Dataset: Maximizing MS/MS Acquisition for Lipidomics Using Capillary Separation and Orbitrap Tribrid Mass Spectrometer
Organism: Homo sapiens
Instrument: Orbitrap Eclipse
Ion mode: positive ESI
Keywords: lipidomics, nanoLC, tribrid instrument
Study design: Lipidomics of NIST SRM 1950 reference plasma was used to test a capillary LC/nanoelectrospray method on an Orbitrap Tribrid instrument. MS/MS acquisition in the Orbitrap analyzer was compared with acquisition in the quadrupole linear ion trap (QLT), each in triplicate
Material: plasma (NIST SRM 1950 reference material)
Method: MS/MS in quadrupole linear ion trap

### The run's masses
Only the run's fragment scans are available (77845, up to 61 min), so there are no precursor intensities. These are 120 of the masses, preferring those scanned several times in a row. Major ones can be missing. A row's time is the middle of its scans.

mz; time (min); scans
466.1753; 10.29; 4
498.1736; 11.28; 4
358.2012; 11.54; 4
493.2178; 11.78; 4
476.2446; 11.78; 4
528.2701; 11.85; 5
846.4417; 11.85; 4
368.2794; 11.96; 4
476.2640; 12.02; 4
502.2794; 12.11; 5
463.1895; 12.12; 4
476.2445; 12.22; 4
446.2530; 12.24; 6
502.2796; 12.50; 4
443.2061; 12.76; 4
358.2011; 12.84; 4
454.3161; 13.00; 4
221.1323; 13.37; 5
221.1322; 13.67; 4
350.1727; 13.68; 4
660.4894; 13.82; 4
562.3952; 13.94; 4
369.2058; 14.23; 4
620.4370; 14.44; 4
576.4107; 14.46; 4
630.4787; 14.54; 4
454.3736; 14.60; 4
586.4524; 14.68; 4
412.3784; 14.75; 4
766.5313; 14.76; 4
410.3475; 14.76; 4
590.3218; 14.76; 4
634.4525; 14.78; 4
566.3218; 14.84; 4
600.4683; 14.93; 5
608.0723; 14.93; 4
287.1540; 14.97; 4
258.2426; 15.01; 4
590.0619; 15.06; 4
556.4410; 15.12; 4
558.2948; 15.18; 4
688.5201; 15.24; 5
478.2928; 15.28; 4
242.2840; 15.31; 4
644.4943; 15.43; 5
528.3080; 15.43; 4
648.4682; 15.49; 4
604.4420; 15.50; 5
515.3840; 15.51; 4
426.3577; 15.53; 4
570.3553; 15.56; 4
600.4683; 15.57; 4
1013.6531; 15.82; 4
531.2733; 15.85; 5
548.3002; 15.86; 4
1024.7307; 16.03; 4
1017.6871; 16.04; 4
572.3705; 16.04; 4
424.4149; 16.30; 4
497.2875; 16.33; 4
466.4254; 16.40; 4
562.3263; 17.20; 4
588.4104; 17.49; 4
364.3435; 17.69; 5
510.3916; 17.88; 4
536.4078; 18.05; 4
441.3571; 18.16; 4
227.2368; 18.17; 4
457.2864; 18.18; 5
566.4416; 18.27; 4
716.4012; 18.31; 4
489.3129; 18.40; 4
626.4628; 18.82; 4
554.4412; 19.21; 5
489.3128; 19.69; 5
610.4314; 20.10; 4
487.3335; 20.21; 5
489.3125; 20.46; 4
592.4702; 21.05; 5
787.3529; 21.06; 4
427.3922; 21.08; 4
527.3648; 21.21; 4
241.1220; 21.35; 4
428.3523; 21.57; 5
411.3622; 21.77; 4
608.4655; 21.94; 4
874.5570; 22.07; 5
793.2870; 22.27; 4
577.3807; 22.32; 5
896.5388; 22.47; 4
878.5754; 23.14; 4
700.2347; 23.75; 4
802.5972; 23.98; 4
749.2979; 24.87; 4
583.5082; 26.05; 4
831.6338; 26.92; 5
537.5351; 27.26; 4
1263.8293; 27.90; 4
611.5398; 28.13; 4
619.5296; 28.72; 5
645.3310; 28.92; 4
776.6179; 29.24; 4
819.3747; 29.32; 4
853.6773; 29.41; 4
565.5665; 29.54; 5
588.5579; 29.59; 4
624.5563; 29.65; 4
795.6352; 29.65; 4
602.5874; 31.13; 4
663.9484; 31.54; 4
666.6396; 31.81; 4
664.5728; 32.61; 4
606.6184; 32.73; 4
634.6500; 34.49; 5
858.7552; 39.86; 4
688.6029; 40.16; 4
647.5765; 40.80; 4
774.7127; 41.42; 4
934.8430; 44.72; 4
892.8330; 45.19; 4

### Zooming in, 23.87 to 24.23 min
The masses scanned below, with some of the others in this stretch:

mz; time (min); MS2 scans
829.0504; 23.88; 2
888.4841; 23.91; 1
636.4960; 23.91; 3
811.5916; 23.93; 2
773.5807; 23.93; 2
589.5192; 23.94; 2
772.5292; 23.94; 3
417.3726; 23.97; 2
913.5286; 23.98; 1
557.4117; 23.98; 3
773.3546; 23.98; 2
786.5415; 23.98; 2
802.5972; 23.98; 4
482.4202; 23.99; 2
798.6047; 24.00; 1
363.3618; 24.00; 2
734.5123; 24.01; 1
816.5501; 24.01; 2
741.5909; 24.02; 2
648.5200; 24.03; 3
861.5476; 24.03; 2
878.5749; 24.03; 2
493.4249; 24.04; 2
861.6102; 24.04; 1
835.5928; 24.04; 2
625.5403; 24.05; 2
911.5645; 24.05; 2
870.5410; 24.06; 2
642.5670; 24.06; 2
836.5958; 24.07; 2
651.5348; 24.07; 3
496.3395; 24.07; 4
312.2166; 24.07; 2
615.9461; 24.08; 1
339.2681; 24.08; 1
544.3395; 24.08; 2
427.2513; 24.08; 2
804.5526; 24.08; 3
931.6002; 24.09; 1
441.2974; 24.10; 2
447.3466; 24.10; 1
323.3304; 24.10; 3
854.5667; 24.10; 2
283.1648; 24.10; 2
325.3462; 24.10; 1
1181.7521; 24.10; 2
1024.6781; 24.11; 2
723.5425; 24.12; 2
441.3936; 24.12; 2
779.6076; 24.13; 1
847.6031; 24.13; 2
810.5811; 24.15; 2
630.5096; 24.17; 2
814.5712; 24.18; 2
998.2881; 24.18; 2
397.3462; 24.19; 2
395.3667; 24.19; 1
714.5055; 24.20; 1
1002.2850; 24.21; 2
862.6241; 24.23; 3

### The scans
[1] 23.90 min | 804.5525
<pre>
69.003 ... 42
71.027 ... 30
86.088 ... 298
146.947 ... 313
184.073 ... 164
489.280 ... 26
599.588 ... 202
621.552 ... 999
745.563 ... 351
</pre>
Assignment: Likely the lipid PC 38:7 (C46H78NO8P, [M+H]+). A better scan would help confirm this. Estimated probability 0.87.
Peak formulas, by exact mass:
  146.947 = C3O5P+
  184.073 = C5H15NO4P+

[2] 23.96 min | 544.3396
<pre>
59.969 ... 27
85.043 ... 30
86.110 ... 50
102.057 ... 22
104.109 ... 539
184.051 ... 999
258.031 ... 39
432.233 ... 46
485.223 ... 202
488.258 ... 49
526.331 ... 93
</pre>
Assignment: Tentatively the lipid LPC 20:4 (C28H50NO7P, [M+H]+). Estimated probability 0.57.

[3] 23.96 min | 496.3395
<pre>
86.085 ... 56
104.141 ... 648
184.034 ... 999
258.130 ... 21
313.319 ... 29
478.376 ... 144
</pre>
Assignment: Tentative composition C24H51NO7P+. A better scan would help confirm this. Some main peaks are unassigned, so the spectrum may be mixed.

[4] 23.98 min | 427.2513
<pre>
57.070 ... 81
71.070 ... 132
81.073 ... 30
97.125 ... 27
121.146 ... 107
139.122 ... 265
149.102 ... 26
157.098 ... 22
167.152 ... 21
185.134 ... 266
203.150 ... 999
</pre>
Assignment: Not annotated.

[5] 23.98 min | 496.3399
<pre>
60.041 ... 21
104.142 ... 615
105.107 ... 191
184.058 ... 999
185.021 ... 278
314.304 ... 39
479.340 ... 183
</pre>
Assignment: Tentative composition C24H51NO7P+.

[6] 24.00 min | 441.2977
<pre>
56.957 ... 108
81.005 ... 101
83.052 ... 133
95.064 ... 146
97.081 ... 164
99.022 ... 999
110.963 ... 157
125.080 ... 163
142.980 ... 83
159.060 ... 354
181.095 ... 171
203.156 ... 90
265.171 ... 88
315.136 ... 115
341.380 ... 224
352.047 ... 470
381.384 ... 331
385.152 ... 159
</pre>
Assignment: Unknown.

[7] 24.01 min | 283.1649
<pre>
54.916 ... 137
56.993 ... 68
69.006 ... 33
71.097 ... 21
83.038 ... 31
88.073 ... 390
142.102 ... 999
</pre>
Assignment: Tentative composition C14H23N2O4+. A better scan would help confirm this. Some main peaks are unassigned, so the spectrum may be mixed.

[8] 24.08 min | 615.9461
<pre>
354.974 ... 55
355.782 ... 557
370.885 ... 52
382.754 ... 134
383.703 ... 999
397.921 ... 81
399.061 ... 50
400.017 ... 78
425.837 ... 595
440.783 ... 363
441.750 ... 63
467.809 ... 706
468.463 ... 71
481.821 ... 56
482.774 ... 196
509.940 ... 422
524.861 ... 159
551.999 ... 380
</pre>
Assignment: Likely inorganic or metal-containing ion. Estimated probability 0.65.

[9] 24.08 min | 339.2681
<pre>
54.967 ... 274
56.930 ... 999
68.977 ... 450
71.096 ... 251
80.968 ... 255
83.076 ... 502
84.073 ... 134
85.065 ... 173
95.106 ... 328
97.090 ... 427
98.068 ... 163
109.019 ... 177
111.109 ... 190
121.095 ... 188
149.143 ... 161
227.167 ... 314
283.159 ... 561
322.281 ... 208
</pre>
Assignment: Not annotated.

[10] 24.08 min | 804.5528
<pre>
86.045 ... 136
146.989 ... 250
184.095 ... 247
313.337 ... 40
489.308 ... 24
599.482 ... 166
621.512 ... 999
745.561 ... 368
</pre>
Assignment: Tentatively the lipid PC 38:7 (C46H78NO8P, [M+H]+). A better scan would help confirm this. Estimated probability 0.67.

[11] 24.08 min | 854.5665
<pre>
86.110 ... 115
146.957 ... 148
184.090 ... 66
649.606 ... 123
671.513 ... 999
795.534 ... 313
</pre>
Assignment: C48H82NNaO8P+; most likely C48H82NO8P as [M+Na]+. No structure assigned. Estimated probability 0.87. Class: Glycerophospholipids. A better scan would help confirm this.

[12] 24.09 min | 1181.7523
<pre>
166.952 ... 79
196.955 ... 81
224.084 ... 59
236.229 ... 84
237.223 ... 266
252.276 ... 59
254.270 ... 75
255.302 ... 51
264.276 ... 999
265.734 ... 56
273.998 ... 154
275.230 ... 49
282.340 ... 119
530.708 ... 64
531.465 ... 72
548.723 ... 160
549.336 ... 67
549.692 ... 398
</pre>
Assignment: Ion formula C59H109N2O21+; adduct and structure open. A better scan would help confirm this. Some main peaks are unassigned, so the spectrum may be mixed.

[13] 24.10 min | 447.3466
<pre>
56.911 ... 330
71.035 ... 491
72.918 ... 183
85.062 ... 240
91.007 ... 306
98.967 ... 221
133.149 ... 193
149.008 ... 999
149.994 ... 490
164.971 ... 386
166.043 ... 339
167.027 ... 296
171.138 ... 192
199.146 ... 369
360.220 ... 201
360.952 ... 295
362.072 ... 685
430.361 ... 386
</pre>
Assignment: Tentative composition C28H47O4+. Some main peaks are unassigned, so the spectrum may be mixed.

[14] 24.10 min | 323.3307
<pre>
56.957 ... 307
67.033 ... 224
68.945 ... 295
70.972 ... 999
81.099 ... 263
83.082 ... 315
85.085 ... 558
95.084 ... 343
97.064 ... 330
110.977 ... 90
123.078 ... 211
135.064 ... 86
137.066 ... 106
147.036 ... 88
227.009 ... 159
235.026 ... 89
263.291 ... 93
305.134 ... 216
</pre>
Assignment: Ion formula C22H43O+; adduct and structure open. A better scan would help confirm this. Some main peaks are unassigned, so the spectrum may be mixed.

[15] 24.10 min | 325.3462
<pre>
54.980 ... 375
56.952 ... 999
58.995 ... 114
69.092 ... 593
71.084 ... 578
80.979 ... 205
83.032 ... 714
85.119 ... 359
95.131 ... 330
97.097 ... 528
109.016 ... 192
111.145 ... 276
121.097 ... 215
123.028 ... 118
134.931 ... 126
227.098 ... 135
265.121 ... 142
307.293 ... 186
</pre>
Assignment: No confident match or formula.

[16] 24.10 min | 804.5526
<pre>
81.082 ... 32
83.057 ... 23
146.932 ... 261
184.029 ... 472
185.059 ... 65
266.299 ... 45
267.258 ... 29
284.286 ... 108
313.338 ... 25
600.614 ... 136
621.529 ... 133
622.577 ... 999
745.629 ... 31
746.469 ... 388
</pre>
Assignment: Tentative composition C46H79NO8P+. A better scan would help confirm this.

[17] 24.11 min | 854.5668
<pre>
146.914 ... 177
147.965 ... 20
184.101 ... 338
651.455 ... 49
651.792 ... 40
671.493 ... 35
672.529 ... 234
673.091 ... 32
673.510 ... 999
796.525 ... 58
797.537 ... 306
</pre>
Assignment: C48H82NNaO8P+; most likely C48H82NO8P as [M+Na]+. No structure assigned. Estimated probability 0.85. Class: Glycerophospholipids. A better scan would help confirm this.

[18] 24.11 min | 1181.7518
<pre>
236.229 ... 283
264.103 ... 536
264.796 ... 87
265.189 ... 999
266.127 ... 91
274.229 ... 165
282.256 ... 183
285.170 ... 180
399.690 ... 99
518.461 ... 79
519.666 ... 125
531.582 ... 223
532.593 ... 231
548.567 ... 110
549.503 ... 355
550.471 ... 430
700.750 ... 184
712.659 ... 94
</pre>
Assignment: Ion formula C59H109N2O21+; adduct and structure open. A better scan would help confirm this.

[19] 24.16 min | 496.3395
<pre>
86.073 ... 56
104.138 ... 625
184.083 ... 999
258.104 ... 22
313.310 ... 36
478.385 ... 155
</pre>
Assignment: Ion formula C24H51NO7P+; adduct and structure open. A better scan would help confirm this.

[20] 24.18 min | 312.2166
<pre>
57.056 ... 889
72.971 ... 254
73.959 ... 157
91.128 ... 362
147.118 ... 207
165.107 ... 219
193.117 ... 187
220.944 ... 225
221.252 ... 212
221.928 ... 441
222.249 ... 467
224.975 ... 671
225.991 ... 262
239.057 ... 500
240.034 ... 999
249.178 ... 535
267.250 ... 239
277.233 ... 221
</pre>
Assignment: Tentative composition C17H30NO4+. A better scan would help confirm this. Some main peaks are unassigned, so the spectrum may be mixed.

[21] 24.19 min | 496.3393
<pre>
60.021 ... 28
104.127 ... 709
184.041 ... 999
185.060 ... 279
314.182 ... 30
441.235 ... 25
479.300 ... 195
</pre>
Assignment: Tentative composition C24H51NO7P+.

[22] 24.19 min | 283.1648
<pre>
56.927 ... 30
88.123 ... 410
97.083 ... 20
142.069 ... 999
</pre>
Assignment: Tentative composition C14H23N2O4+. A better scan would help confirm this. Some main peaks are unassigned, so the spectrum may be mixed.

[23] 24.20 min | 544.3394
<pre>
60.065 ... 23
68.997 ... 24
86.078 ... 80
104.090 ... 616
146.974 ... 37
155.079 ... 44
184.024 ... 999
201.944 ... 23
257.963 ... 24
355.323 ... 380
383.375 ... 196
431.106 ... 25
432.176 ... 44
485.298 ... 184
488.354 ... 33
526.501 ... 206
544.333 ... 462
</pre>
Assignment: Tentative composition C26H52NNaO7P+. Another ion of the same compound would help confirm this.

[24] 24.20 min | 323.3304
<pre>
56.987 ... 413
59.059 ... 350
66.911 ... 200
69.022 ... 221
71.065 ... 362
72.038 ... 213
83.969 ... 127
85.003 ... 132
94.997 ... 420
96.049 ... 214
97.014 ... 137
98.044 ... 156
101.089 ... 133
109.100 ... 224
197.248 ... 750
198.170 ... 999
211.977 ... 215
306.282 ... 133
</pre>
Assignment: Ion formula C22H43O+; adduct and structure open. A better scan would help confirm this. Some main peaks are unassigned, so the spectrum may be mixed.

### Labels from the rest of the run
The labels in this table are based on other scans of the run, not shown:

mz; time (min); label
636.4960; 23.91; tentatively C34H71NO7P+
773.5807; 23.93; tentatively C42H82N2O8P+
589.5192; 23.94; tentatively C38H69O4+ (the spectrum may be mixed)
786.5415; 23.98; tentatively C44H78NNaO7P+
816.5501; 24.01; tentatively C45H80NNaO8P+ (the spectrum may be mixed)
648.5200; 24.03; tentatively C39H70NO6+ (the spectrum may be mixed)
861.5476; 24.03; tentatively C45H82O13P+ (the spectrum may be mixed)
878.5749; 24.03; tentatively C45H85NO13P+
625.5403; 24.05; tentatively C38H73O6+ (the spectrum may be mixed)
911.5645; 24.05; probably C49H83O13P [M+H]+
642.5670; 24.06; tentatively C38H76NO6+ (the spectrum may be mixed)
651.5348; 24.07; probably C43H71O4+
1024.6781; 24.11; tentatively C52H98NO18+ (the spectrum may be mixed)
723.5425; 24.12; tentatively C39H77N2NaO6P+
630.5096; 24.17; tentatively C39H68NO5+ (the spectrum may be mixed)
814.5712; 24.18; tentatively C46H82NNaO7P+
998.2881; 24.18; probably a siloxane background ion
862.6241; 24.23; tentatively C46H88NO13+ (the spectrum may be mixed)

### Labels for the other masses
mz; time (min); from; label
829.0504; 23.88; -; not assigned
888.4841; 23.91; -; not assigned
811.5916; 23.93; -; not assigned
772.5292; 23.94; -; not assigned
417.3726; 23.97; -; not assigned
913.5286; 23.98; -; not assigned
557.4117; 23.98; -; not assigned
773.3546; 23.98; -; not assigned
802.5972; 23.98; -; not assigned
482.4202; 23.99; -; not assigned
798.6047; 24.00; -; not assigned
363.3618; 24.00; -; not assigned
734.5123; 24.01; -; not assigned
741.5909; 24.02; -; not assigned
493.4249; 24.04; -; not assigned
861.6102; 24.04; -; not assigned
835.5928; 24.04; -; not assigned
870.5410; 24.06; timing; probably [M+K]+ of the molecule that gives 854.5667 (C48H82NO8P)
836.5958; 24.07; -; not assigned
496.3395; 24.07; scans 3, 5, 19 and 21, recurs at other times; tentatively C24H51NO7P+ (the spectrum may be mixed) (perhaps background, or a peak's tail)
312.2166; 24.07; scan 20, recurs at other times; tentatively C17H30NO4+ (the spectrum may be mixed) (perhaps background, or a peak's tail)
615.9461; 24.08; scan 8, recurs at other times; probably an inorganic or metal-containing ion (perhaps background, or a peak's tail)
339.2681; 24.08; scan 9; not assigned
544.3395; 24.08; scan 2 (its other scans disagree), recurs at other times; tentatively LPC 20:4, C28H50NO7P [M+H]+ (perhaps background, or a peak's tail)
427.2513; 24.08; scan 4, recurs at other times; not assigned (perhaps background, or a peak's tail)
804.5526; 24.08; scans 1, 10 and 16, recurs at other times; likely PC 38:7, C46H78NO8P [M+H]+ (perhaps background, or a peak's tail)
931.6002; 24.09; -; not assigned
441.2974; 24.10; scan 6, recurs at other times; not assigned (perhaps background, or a peak's tail)
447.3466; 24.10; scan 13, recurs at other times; tentatively C28H47O4+ (the spectrum may be mixed) (perhaps background, or a peak's tail)
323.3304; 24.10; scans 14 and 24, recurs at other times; probably C22H43O+ (the spectrum may be mixed) (perhaps background, or a peak's tail)
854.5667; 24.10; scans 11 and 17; probably C48H82NO8P [M+Na]+
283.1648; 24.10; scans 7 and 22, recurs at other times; tentatively C14H23N2O4+ (the spectrum may be mixed) (perhaps background, or a peak's tail)
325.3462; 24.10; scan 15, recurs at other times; not assigned (perhaps background, or a peak's tail)
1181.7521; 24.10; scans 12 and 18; probably C59H109N2O21+ (the spectrum may be mixed)
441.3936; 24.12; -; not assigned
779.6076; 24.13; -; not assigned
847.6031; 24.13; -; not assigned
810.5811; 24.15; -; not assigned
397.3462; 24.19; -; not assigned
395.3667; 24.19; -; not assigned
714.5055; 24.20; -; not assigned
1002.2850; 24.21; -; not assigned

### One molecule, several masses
- At 24.10 min, 2 masses probably come from one molecule, C48H82NO8P: 854.5667 [M+Na]+ and 870.5410 [M+K]+.